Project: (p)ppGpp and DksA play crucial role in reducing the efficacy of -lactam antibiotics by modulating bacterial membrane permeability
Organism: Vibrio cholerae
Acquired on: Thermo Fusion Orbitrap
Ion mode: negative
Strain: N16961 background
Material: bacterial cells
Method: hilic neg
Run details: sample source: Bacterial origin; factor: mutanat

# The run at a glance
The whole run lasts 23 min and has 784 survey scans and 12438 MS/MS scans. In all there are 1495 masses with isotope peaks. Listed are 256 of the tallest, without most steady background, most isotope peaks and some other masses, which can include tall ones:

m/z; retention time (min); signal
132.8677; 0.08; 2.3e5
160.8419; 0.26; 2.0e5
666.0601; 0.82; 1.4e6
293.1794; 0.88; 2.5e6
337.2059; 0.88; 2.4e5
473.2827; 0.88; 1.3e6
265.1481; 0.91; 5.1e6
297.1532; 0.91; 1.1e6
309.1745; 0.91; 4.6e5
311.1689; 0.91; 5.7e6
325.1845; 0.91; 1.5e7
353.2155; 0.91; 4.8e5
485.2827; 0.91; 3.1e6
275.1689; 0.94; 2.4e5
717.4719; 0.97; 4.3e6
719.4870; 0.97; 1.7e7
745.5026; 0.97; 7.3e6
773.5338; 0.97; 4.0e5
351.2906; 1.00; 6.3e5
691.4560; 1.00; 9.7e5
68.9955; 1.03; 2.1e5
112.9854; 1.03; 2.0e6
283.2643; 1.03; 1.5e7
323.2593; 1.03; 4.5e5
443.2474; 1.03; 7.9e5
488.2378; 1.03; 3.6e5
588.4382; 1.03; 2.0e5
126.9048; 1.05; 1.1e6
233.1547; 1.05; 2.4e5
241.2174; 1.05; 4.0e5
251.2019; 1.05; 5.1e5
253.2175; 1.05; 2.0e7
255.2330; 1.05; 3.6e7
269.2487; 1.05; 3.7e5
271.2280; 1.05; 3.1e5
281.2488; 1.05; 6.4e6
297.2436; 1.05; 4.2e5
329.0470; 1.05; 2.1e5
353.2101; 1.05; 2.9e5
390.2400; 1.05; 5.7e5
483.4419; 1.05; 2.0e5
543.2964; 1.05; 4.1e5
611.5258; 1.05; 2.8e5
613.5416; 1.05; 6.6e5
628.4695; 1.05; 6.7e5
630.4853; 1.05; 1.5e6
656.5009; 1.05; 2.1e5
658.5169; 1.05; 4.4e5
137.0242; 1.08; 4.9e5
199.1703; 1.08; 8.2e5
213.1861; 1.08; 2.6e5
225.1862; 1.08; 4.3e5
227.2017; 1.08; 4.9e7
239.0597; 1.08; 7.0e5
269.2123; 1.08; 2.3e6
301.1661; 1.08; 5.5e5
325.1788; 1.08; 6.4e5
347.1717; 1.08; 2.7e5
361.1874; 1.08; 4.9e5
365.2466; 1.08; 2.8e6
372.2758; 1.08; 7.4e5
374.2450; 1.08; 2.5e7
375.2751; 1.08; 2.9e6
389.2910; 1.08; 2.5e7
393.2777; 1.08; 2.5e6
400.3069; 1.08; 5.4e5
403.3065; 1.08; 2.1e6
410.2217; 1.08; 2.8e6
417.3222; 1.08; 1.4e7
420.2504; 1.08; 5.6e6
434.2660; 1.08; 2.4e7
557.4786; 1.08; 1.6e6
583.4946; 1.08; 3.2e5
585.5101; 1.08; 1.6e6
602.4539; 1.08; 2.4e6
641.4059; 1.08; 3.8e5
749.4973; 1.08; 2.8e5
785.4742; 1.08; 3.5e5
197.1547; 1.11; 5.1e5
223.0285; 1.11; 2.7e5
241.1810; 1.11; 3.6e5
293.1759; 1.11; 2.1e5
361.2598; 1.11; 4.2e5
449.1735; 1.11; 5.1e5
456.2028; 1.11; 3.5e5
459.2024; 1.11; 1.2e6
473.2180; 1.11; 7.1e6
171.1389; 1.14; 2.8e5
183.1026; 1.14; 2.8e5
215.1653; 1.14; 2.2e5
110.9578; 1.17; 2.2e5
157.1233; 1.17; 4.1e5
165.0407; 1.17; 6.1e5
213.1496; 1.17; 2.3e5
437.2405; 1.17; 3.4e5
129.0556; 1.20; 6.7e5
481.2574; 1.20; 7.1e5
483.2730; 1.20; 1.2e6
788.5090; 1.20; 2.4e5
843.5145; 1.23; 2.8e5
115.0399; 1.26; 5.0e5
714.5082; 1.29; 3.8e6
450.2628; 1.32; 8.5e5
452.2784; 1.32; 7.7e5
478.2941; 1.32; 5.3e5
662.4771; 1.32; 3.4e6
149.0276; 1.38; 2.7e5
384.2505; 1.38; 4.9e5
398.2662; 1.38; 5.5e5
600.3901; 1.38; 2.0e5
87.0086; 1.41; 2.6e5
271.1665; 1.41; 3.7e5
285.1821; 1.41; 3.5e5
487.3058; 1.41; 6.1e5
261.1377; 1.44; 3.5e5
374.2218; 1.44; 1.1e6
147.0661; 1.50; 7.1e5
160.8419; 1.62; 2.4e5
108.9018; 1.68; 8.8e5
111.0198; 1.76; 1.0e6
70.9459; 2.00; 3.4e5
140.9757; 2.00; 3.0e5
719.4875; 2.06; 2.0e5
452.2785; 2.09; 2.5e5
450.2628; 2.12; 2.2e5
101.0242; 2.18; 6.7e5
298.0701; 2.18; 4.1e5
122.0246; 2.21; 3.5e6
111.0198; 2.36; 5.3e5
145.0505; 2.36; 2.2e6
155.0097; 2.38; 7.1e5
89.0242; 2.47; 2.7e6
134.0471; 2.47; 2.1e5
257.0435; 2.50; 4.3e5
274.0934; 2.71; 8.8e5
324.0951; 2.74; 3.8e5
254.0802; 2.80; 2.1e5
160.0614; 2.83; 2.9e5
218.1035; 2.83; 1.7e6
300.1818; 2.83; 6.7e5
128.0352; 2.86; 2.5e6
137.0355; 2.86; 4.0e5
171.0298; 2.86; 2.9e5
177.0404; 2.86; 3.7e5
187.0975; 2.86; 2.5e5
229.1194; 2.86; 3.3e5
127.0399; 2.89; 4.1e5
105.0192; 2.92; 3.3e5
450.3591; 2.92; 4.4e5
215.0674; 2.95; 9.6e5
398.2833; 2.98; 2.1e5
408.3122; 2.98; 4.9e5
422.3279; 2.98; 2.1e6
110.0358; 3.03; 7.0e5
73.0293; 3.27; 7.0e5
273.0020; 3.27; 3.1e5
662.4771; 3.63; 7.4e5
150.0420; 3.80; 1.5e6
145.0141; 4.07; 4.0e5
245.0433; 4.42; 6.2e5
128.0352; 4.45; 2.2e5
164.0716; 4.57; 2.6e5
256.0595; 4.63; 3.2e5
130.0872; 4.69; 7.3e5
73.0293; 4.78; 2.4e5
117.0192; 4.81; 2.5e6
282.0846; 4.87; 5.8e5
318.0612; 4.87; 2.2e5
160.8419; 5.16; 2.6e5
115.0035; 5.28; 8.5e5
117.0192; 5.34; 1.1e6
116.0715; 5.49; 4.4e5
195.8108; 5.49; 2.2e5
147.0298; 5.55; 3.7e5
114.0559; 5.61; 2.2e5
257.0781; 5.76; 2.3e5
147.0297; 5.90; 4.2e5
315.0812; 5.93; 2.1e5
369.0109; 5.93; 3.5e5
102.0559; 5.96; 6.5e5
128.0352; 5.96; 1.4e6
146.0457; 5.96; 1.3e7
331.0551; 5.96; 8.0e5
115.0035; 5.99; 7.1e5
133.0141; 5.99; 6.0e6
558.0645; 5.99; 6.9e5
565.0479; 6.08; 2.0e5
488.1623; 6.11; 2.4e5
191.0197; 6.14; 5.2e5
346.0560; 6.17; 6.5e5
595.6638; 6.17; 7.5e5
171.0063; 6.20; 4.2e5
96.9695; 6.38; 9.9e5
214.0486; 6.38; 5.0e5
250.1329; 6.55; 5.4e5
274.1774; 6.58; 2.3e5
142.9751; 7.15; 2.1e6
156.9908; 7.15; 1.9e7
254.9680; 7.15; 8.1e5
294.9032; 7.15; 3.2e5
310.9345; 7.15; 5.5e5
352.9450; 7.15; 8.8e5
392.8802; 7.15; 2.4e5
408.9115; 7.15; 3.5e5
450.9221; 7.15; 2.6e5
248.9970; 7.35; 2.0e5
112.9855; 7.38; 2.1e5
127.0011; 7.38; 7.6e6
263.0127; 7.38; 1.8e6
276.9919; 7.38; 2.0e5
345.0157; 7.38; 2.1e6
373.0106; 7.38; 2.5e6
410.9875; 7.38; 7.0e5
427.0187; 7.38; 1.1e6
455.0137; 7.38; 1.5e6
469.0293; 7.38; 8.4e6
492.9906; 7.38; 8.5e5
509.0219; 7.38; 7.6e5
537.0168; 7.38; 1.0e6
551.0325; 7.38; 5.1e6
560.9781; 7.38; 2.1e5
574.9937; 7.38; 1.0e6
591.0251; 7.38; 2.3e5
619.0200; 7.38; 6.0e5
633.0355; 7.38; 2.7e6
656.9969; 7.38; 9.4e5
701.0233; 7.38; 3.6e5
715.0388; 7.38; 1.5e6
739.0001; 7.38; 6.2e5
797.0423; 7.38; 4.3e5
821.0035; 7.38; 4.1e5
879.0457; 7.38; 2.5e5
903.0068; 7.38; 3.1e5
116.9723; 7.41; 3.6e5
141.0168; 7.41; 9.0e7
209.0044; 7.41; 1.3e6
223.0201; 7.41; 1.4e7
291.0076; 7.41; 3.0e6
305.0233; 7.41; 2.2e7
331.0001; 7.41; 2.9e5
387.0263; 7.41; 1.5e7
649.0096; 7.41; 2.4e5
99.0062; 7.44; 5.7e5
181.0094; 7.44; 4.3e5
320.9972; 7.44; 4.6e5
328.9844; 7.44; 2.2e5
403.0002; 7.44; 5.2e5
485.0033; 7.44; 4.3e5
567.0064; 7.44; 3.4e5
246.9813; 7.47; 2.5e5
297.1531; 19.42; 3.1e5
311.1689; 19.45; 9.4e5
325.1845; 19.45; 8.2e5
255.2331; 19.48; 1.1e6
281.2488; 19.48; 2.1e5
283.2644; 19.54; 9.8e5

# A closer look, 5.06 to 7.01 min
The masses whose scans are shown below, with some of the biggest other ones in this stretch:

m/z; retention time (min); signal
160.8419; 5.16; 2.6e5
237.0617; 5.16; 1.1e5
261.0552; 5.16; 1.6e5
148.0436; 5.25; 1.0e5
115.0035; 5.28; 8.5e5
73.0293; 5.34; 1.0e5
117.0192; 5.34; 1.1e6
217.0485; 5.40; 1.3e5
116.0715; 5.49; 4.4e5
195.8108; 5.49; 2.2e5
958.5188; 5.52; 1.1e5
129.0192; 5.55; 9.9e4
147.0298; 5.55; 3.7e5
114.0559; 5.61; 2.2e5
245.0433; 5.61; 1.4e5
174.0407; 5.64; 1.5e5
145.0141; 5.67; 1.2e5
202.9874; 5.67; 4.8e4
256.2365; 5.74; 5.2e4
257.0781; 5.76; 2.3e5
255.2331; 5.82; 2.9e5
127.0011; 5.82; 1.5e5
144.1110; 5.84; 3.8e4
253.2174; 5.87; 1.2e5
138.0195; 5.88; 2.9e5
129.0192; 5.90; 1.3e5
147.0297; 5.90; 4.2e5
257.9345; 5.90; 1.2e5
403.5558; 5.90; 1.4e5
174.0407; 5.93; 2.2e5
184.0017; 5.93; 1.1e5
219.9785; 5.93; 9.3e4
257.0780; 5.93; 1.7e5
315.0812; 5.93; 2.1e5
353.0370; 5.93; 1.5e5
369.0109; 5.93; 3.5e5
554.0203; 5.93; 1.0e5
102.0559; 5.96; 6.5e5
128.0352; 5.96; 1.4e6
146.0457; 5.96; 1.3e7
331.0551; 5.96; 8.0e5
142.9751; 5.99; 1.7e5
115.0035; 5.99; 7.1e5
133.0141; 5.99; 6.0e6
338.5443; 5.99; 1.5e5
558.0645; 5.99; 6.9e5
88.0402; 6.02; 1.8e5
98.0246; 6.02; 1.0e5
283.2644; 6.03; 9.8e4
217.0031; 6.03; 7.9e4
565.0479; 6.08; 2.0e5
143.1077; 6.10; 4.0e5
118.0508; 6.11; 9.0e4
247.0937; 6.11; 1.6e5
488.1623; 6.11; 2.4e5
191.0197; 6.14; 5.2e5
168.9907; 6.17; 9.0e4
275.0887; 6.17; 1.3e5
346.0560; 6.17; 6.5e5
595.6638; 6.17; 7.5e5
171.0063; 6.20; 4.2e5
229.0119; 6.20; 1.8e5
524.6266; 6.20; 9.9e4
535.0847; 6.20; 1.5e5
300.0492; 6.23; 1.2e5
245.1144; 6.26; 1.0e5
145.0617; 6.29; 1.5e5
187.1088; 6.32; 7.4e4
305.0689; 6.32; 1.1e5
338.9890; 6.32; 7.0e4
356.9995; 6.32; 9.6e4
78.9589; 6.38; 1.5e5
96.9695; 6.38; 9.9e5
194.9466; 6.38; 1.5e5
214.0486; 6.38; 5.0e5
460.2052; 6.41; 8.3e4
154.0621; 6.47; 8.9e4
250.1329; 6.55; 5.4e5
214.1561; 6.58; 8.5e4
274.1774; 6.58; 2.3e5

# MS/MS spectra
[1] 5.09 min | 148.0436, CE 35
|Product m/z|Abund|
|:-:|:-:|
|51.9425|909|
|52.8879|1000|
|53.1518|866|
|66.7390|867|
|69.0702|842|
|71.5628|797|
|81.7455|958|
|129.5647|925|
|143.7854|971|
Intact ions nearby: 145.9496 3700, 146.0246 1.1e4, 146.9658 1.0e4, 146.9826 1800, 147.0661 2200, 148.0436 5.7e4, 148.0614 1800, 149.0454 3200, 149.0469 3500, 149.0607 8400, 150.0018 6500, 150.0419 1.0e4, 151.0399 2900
Tentative composition C5H10NO2S-. This scan alone may not settle the call. Much of the strong signal is not assigned to this ion.

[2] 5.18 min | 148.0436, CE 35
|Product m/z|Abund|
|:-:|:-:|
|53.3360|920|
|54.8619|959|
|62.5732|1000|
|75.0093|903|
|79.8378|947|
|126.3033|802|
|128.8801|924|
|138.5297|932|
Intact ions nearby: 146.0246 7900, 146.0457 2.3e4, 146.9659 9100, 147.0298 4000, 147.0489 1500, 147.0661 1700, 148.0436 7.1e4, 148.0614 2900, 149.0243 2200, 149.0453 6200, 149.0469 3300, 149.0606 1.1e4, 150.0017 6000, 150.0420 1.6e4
Tentative composition C5H10NO2S-. This scan alone may not settle the call. Much of the strong signal is not assigned to this ion.

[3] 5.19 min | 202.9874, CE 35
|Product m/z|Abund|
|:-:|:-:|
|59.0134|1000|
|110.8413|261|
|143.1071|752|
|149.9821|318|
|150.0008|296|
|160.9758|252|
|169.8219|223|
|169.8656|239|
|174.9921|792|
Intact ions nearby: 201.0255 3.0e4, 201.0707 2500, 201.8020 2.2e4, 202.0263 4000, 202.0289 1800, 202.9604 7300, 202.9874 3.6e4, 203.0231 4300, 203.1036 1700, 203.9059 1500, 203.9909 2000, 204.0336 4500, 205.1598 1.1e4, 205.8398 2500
Mass differences fit CO to 174.9921, C2H2O to 160.9758.

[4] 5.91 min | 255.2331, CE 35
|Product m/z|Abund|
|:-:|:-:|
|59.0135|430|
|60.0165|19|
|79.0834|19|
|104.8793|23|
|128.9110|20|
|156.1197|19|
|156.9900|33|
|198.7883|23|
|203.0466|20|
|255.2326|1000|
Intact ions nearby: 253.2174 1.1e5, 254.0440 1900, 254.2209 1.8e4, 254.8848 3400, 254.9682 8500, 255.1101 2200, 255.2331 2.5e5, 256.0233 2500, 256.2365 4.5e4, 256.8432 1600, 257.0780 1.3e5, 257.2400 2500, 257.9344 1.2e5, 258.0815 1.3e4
The ion is C16H31O2-. This scan alone may not settle the call. Estimated probability 0.95.
Assigned peaks: 255.2326: precursor; 59.0135: C2H3O2- loss of C14H28
Candidates for C16H32O2 [M-H]-, with the chance of each: tetradecan-2-yl acetate, CCCCCCCCCCCCC(C)OC(C)=O, p=0.08; tetradecan-6-yl acetate, CCCCCCCCC(CCCCC)OC(C)=O, p=0.06; tetradecan-7-yl acetate, CCCCCCCC(CCCCCC)OC(C)=O, p=0.06; something else, p=0.80

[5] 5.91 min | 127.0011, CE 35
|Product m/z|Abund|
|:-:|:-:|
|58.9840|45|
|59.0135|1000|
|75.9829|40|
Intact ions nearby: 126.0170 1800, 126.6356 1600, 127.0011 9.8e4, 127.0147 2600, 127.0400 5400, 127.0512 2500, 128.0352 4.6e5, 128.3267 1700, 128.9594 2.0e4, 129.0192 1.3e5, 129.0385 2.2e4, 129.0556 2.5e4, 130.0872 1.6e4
Tentative composition C3H4NaO4-. Another ion of the same compound would help confirm this. Estimated probability 0.79.
Assigned peaks: 59.0135: C2H3O2- loss of CHNaO2

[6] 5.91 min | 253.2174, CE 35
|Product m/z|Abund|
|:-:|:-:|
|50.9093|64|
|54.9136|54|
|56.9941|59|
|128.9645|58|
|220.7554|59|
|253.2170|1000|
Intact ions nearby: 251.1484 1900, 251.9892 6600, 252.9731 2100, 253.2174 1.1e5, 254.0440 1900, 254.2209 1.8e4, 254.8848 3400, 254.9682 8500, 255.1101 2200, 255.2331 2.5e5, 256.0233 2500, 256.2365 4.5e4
Tentative composition C16H29O2-.

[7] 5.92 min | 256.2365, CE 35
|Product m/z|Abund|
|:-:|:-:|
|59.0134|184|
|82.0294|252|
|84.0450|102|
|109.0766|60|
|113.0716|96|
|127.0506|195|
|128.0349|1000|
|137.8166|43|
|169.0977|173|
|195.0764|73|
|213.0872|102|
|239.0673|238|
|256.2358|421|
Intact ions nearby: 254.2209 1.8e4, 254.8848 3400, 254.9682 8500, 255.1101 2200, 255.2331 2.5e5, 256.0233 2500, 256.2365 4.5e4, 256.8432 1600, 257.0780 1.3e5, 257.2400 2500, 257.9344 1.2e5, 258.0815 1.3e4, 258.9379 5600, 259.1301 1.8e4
The ion is C16H31O2-. What was isolated is the M+1 isotope of that ion.

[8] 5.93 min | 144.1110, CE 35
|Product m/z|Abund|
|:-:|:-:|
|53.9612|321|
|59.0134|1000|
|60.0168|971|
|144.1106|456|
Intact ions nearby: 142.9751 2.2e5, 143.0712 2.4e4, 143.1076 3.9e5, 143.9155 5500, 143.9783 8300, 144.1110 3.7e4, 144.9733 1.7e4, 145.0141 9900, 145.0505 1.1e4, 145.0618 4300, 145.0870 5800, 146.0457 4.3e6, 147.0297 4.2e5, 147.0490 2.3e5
The ion is C8H15O2-. What was isolated is the M+1 isotope of that ion.

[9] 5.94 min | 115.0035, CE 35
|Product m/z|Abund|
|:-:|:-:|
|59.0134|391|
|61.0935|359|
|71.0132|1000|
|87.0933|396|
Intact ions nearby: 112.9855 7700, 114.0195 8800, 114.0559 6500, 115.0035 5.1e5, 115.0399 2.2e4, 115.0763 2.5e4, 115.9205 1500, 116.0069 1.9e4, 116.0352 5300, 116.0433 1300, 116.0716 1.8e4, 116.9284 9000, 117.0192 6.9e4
Tentative composition C4H3O4-. Estimated probability 0.89.
Assigned peaks: 71.0132: C3H3O2- loss of CO2; 59.0134: C2H3O2- loss of C2O2
Candidates for C4H4O4 [M-H]-, with the chance of each: Fumaric acid, O=C(O)C=CC(=O)O, p=0.26; something else, p=0.74

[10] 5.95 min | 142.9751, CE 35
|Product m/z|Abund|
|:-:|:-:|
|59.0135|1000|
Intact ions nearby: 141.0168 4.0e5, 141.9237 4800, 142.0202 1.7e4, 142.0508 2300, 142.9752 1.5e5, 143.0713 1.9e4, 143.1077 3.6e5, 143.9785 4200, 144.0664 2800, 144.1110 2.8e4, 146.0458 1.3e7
Tentative composition C2H4ClO5-. Another ion of the same compound would help confirm this. Estimated probability 0.77. The spectrum may be mixed.

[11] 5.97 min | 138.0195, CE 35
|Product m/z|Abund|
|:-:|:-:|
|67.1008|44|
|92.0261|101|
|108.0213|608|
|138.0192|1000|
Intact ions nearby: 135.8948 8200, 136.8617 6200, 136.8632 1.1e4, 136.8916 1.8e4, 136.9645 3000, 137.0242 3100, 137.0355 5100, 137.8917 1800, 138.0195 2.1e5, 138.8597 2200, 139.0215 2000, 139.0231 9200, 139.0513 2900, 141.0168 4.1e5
Ion C6H4NO3-, likely [M-H]- of C6H5NO3; structure open.

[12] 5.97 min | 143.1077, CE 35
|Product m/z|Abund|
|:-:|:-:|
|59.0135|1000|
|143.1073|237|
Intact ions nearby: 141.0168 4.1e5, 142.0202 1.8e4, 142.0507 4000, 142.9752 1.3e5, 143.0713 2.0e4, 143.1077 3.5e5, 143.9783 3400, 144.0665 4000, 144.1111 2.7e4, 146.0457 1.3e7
Ion C8H15O2-, likely [M-H]- of C8H16O2; structure open. Estimated probability 0.80.
Assigned peaks: 143.1073: precursor; 59.0135: C2H3O2- loss of C6H12
Candidates for C8H16O2 [M-H]-, with the chance of each: Hexyl acetate, CCCCCCOC(C)=O, p=0.25; something else, p=0.75

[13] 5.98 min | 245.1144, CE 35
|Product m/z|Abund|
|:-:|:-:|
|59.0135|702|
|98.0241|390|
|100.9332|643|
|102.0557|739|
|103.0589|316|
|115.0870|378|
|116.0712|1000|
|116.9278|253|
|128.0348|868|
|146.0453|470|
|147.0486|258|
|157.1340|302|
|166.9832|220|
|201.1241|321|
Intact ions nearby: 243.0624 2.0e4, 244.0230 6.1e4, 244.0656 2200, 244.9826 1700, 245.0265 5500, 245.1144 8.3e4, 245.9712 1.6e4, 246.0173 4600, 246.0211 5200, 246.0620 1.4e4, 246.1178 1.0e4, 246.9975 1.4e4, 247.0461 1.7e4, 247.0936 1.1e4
[M-H]- of C10H18N2O5; a weak lead is Val-Glu, CC(C)C(N)C(=O)NC(CCC(=O)O)C(=O)O or something close to it. Estimated probability 0.61.
Assigned peaks: 201.1241: C9H17N2O3- loss of CO2; 157.1340: C8H17N2O- loss of C2O4; 146.0453: C5H8NO4- loss of C5H9NO; 128.0348: C5H6NO3- loss of C5H11NO2; 116.0712: C5H10NO2- loss of C5H7NO3; 115.0870: C5H11N2O- loss of C5H6O4; 102.0557: C4H8NO2- loss of C6H9NO3; 98.0241: C4H4NO2- loss of C6H13NO3; 59.0135: C2H3O2- loss of C8H14N2O3

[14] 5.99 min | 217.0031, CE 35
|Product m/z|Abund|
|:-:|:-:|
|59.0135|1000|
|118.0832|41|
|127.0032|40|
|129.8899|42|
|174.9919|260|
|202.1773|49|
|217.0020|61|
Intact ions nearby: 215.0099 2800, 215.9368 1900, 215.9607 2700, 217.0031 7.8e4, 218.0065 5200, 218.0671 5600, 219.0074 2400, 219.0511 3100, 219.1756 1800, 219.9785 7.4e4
Mass differences fit C2H2O to 174.9919.

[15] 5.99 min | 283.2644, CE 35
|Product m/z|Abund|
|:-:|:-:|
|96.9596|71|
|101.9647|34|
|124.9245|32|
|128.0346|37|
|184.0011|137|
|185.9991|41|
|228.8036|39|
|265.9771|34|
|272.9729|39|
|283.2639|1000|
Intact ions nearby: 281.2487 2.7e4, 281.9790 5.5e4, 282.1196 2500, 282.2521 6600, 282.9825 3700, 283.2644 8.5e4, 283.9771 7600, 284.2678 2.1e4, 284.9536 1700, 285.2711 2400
Tentative composition C18H35O2-.

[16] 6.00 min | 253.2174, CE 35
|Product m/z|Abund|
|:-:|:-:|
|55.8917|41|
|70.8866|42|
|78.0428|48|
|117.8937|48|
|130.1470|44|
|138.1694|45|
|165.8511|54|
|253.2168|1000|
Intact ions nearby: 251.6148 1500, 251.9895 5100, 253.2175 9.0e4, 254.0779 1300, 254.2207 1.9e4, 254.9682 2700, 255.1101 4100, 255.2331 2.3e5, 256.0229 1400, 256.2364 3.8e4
Tentative composition C16H29O2-.

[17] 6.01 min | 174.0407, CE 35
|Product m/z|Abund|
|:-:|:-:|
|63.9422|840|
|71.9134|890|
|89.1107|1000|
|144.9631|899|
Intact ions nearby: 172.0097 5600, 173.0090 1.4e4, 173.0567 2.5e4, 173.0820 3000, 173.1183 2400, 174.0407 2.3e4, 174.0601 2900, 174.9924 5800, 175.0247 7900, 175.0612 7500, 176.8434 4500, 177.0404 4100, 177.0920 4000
Tentative composition C6H8NO5-. Another ion of the same compound would help confirm this. Much of the strong signal is not assigned to this ion.

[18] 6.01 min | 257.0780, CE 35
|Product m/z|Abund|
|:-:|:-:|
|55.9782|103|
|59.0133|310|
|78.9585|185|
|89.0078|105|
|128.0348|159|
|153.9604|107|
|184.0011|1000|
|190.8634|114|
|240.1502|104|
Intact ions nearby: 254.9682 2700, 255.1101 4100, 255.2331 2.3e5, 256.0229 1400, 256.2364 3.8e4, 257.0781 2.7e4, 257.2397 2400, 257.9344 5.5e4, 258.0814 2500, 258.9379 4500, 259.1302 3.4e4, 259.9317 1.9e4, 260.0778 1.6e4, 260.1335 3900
Elutes with scan 17, and the two masses fit one molecule, C5H7NO3, as [M+HCOO]- there and [2M-H]- here. Without that clue: [M-H]- of C10H14N2O6; a weak lead is PyroGlu-Glu, O=C(O)CCC(NC(=O)C1CCC(=O)N1)C(=O)O or something close to it. This scan alone may not settle the call. Estimated probability 0.50.
Assigned peaks: 184.0011: C7H4O6-•; 128.0348: C5H6NO3- loss of C5H7NO3; 59.0133: C2H3O2- loss of C8H10N2O4
Candidates for C10H14N2O6 [M-H]-, with the chance of each: PyroGlu-Glu, O=C(O)CCC(NC(=O)C1CCC(=O)N1)C(=O)O, p=0.30; O=C(O)CCC1N=C(O)C(CCC(=O)O)N=C1O, p=0.09; something else, p=0.61

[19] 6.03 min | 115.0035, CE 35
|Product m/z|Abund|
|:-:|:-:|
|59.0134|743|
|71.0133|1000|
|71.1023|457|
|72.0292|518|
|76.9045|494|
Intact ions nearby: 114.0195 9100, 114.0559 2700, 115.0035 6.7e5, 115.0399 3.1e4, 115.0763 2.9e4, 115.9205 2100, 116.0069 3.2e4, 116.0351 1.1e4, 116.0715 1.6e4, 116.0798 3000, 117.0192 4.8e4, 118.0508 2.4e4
Tentative composition C4H3O4-. Estimated probability 0.58.
Assigned peaks: 71.0133: C3H3O2- loss of CO2; 59.0134: C2H3O2- loss of C2O2
Candidates for C4H4O4 [M-H]-, with the chance of each: Fumaric acid, O=C(O)C=CC(=O)O, p=0.26; something else, p=0.74

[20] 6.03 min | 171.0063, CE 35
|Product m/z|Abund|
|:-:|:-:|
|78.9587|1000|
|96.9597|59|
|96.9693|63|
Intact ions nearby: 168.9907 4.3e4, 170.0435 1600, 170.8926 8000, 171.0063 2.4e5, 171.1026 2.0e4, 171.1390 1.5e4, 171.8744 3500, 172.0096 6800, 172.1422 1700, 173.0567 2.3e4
Tentatively Glycerol 3-phosphate, O=P(O)(O)OCC(O)CO (C3H9O6P, [M-H]-). Estimated probability 0.53.
Assigned peaks: 96.9693: H2O4P- loss of C3H6O2; 78.9587: O3P- loss of C3H8O3
Candidates for C3H9O6P [M-H]-, with the chance of each: Glycerol 3-phosphate, O=P(O)(O)OCC(O)CO, p=0.53; Glycerol 2-phosphate, O=P(O)(O)OC(CO)CO, p=0.23; something else, p=0.24

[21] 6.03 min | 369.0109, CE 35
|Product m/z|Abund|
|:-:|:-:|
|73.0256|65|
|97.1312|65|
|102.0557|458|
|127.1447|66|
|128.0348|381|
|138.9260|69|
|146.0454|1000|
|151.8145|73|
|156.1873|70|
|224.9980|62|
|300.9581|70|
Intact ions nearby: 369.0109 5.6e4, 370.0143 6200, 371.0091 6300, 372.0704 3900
Unknown.

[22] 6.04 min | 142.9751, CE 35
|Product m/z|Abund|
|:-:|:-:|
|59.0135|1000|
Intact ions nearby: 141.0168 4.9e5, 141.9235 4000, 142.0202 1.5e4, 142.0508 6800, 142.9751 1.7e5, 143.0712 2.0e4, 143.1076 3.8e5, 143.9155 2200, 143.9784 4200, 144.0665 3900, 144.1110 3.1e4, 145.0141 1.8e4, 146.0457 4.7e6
Tentative composition C2H4ClO5-. Another ion of the same compound would help confirm this. Estimated probability 0.79. The spectrum may be mixed.

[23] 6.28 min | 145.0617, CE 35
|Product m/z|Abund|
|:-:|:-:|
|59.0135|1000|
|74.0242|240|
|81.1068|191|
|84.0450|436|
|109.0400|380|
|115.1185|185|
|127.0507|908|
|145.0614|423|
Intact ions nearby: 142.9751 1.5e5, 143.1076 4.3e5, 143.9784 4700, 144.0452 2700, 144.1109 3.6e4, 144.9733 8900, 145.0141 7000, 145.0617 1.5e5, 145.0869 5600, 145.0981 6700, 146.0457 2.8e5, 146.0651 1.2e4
Ion C5H9N2O3-, likely [M-H]- of C5H10N2O3; structure open. Estimated probability 0.95.
Assigned peaks: 145.0614: precursor; 127.0507: C5H7N2O2- loss of H2O; 109.0400: C5H5N2O- loss of 2 H2O; 84.0450: C4H6NO- loss of CH3NO2; 74.0242: C2H4NO2- loss of C3H5NO; 59.0135: C2H3O2- loss of C3H6N2O
Candidates for C5H10N2O3 [M-H]-, with the chance of each: Glutamine, NC(=O)CCC(N)C(=O)O, p=0.28; something else, p=0.72

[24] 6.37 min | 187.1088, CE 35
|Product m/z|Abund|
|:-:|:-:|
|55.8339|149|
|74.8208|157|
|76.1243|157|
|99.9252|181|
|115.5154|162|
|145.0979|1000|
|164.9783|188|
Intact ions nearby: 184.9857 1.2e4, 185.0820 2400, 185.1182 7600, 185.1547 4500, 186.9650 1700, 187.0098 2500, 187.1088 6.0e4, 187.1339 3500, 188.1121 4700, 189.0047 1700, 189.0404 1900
Ion C8H15N2O3-, likely [M-H]- of C8H16N2O3; structure open. Estimated probability 0.95.
Assigned peaks: 145.0979: C6H13N2O2- loss of C2H2O
Candidates for C8H16N2O3 [M-H]-, with the chance of each: N-alpha-acetyllysine, CC(=O)NC(CCCCN)C(=O)O, p=0.26; something else, p=0.74

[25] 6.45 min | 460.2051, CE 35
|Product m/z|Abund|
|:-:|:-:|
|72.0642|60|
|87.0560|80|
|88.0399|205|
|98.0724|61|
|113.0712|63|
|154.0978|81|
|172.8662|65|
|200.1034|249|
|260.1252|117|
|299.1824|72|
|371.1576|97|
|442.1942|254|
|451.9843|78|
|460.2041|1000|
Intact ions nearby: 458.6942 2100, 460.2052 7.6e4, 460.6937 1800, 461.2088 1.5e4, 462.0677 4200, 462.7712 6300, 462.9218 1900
Ion C18H30N5O9-, likely [M-H]- of C18H31N5O9; structure open. This scan alone may not settle the call. Estimated probability 0.93.
Assigned peaks: 460.2041: precursor; 442.1942: C18H28N5O8- loss of H2O; 260.1252: C10H18N3O5-; 200.1034: C8H14N3O3-; 154.0978: C7H12N3O-; 113.0712: C5H9N2O-; 98.0724: C4H8N3-; 88.0399: C3H6NO2-; 87.0560: C3H7N2O-
Candidates for C18H31N5O9 [M-H]-, with the chance of each: Ala-gamma-Glu-meso-Dap-Ala, CC(N)C(=O)NC(CCC(=O)NC(CCCC(N)C(=O)O)C(=O)NC(C)C(=O)O)C(=O)O, p=0.30; something else, p=0.70

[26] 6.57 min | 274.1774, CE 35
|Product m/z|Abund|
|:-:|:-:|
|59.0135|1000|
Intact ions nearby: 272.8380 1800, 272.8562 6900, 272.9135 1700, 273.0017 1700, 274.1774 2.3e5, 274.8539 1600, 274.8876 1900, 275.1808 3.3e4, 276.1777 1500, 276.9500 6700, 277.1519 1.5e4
The ion is C12H24N3O4-. Estimated probability 0.96.
Assigned peaks: 59.0135: C2H3O2-

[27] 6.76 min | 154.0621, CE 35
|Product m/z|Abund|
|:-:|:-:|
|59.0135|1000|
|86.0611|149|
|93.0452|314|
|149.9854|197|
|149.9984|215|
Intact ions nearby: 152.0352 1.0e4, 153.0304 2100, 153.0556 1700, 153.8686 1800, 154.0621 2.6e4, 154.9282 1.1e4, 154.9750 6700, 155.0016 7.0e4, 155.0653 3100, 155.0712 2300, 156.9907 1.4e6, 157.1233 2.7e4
The ion is C6H8N3O2-. Estimated probability 0.99.
Assigned peaks: 93.0452: C5H5N2- loss of CH3NO2; 86.0611: C4H8NO- loss of C2N2O; 59.0135: C2H3O2- loss of C4H5N3
Candidates for C6H9N3O2 [M-H]-, with the chance of each: histidine, NC(Cc1c[nH]cn1)C(=O)O, p=0.19; 3-amino-3-(1H-imidazol-5-yl)propanoic acid, NC(CC(=O)O)c1cnc[nH]1, p=0.09; something else, p=0.72

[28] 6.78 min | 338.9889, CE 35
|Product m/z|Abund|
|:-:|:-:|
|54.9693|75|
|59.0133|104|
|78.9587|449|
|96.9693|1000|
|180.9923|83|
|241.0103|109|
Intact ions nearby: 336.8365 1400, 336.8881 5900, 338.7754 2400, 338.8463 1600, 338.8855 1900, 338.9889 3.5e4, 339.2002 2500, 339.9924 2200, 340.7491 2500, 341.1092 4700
Ion C6H13O12P2-, likely [M-H]- of C6H14O12P2; structure open. Estimated probability 0.97.
Assigned peaks: 241.0103: C6H10O8P- loss of H3PO4; 96.9693: H2O4P-; 78.9587: O3P-; 59.0133: C2H3O2-

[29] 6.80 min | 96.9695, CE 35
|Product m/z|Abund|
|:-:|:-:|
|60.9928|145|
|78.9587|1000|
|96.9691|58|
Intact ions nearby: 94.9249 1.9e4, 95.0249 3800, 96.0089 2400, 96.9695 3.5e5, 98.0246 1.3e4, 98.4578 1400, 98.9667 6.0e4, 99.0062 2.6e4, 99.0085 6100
The ion is H2O4P-. Possibly formed in the source. Estimated probability 0.92.
Assigned peaks: 96.9691: precursor; 78.9587: O3P- loss of H2O

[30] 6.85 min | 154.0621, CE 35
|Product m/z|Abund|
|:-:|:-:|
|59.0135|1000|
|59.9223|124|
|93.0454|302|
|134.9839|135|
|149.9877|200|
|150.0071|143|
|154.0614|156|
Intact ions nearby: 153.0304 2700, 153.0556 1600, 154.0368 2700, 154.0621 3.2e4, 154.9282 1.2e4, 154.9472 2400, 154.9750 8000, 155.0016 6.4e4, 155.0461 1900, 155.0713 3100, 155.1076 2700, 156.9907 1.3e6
The ion is C6H8N3O2-. Estimated probability 0.99.
Assigned peaks: 154.0614: precursor; 93.0454: C5H5N2- loss of CH3NO2; 59.0135: C2H3O2- loss of C4H5N3
Candidates for C6H9N3O2 [M-H]-, with the chance of each: histidine, NC(Cc1c[nH]cn1)C(=O)O, p=0.19; 3-amino-3-(1H-imidazol-5-yl)propanoic acid, NC(CC(=O)O)c1cnc[nH]1, p=0.09; something else, p=0.72

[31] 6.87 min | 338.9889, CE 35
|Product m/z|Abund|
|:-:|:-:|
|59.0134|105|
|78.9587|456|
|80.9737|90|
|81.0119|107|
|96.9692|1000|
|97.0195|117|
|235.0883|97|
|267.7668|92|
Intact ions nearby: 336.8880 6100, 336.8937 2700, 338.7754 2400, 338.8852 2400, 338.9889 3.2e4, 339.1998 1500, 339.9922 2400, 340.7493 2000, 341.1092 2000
Ion C6H13O12P2-, likely [M-H]- of C6H14O12P2; structure open. Estimated probability 0.93. Class: Organooxygen compounds.
Assigned peaks: 96.9692: H2O4P-; 80.9737: H2O3P-; 78.9587: O3P-; 59.0134: C2H3O2-
Candidates for C6H14O12P2 [M-H]-, with the chance of each: 1,6-di-O-phosphono-fructose, O=C(COP(=O)(O)O)C(O)C(O)C(O)COP(=O)(O)O, p=0.29; Fosfructose, O=P(O)(O)OCC1OC(O)(COP(=O)(O)O)C(O)C1O, p=0.14; Fructose 2,6-bisphosphate, O=P(O)(O)OCC1OC(CO)(OP(=O)(O)O)C(O)C1O, p=0.09; O=CC(O)(COP(=O)(O)O)C(O)C(O)COP(=O)(O)O, p=0.09; Glucose-1,6-diphosphate, O=P(O)(O)OCC1OC(OP(=O)(O)O)C(O)C(O)C1O, p=0.07; something else, p=0.32

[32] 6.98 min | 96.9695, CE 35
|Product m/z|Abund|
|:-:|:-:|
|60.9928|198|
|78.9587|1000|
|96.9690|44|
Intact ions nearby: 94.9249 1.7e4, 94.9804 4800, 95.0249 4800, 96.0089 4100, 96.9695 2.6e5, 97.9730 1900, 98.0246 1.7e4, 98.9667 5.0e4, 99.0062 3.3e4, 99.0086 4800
The ion is H2O4P-. Possibly formed in the source. Estimated probability 0.97.
Assigned peaks: 96.9690: precursor; 78.9587: O3P- loss of H2O

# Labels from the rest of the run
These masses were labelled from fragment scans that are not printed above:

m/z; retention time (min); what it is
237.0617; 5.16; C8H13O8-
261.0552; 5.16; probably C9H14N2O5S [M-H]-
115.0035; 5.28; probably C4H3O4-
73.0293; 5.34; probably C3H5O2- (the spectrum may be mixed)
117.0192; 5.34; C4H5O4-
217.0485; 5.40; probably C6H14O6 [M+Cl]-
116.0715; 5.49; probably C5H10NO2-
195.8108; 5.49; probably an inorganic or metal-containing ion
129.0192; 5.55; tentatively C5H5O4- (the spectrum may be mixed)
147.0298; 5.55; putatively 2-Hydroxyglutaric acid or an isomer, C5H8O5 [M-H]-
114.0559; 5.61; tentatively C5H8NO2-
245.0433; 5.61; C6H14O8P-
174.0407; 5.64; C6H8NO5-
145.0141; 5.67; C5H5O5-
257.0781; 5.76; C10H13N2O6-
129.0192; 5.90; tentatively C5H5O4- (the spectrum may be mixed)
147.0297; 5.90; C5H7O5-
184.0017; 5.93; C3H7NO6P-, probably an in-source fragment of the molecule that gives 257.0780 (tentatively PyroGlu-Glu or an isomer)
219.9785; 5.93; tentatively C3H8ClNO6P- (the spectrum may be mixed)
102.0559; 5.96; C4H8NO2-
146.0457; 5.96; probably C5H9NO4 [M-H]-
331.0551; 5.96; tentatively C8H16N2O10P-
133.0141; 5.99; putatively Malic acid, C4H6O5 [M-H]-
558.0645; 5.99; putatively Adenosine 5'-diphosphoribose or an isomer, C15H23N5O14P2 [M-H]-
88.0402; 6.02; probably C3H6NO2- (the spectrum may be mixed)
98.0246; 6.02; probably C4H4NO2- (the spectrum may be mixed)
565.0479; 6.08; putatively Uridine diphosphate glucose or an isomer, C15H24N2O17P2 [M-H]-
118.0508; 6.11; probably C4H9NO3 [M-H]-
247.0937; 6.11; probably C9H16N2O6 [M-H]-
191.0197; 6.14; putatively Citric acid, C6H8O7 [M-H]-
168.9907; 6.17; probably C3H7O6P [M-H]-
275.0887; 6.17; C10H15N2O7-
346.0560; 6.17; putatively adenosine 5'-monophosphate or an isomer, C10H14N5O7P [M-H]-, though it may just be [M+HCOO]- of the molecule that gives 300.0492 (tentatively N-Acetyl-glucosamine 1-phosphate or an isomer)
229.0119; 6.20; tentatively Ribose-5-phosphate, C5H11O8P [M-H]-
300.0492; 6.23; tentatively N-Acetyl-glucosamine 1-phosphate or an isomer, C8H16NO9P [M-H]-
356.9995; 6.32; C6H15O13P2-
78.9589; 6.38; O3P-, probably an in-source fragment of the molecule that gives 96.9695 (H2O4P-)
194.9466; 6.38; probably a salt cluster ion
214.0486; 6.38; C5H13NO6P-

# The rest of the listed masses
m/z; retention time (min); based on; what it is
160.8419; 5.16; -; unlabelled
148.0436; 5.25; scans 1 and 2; tentatively C5H10NO2S- (the spectrum may be mixed)
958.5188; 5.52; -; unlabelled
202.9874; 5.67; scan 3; unlabelled
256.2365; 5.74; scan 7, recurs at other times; perhaps an isotope peak of C16H31O2- (perhaps background, or a peak's tail)
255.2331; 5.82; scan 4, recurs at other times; probably C16H31O2- (perhaps background, or a peak's tail)
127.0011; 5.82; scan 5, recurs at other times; tentatively C3H4NaO4- (perhaps background, or a peak's tail)
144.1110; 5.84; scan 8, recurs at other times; perhaps an isotope peak of C8H15O2- (perhaps background, or a peak's tail)
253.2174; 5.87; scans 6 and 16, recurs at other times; tentatively C16H29O2- (perhaps background, or a peak's tail)
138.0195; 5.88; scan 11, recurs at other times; probably C6H5NO3 [M-H]- (perhaps background, or a peak's tail)
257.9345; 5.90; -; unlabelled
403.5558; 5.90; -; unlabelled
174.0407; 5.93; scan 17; tentatively C6H8NO5- (the spectrum may be mixed), which with 128.0352 fits [M+HCOO]- of C5H7NO3
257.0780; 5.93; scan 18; tentatively PyroGlu-Glu or an isomer, C10H14N2O6 [M-H]-
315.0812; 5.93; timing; probably [2M+Na-2H]- of the molecule that gives 146.0457 (C5H9NO4)
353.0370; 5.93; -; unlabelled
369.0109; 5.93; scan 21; unlabelled
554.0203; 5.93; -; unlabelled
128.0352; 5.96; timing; probably [M-H]- of the molecule that gives 174.0407 (tentatively C5H7NO3)
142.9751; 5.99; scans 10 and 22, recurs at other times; tentatively C2H4ClO5- (the spectrum may be mixed) (perhaps background, or a peak's tail)
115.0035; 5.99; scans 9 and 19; tentatively C4H3O4-
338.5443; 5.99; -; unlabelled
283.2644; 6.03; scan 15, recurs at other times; tentatively C18H35O2- (perhaps background, or a peak's tail)
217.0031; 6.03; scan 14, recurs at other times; unlabelled (perhaps background, or a peak's tail)
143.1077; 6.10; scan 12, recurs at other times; probably C8H16O2 [M-H]- (perhaps background, or a peak's tail)
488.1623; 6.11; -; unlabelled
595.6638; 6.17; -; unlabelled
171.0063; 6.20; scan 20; tentatively Glycerol 3-phosphate, C3H9O6P [M-H]-
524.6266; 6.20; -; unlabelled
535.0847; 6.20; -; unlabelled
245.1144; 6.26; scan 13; tentatively Val-Glu or an isomer, C10H18N2O5 [M-H]-
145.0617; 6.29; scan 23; probably C5H10N2O3 [M-H]-
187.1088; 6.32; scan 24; probably C8H16N2O3 [M-H]-
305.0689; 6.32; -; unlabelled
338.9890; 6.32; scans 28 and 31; probably C6H14O12P2 [M-H]-
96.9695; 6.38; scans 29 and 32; probably H2O4P-
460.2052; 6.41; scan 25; probably C18H31N5O9 [M-H]-
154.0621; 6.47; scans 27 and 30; C6H8N3O2-
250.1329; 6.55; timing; probably [M+Cl]- of the molecule that gives 274.1774 (C10H21N3O2)
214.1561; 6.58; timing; probably [M-H]- of the molecule that gives 274.1774 (C10H21N3O2)
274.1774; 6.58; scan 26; C12H24N3O4-, which with 214.1561 and 250.1329 fits [M+CH3COO]- of C10H21N3O2

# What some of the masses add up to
- At 5.93 min, 2 masses probably come from one molecule, tentatively PyroGlu-Glu or an isomer (C10H14N2O6): 257.0780 [M-H]- and 184.0017 fragment.
- At 5.93 min, 2 masses probably come from one molecule, C5H7NO3: 174.0407 [M+HCOO]- and 128.0352 [M-H]-.
- At 5.96 min, 2 masses probably come from one molecule, C5H9NO4: 146.0457 [M-H]- and 315.0812 [2M+Na-2H]-.
- At 6.58 min, 3 masses probably come from one molecule, C10H21N3O2: 274.1774 [M+CH3COO]-, 214.1561 [M-H]- and 250.1329 [M+Cl]-.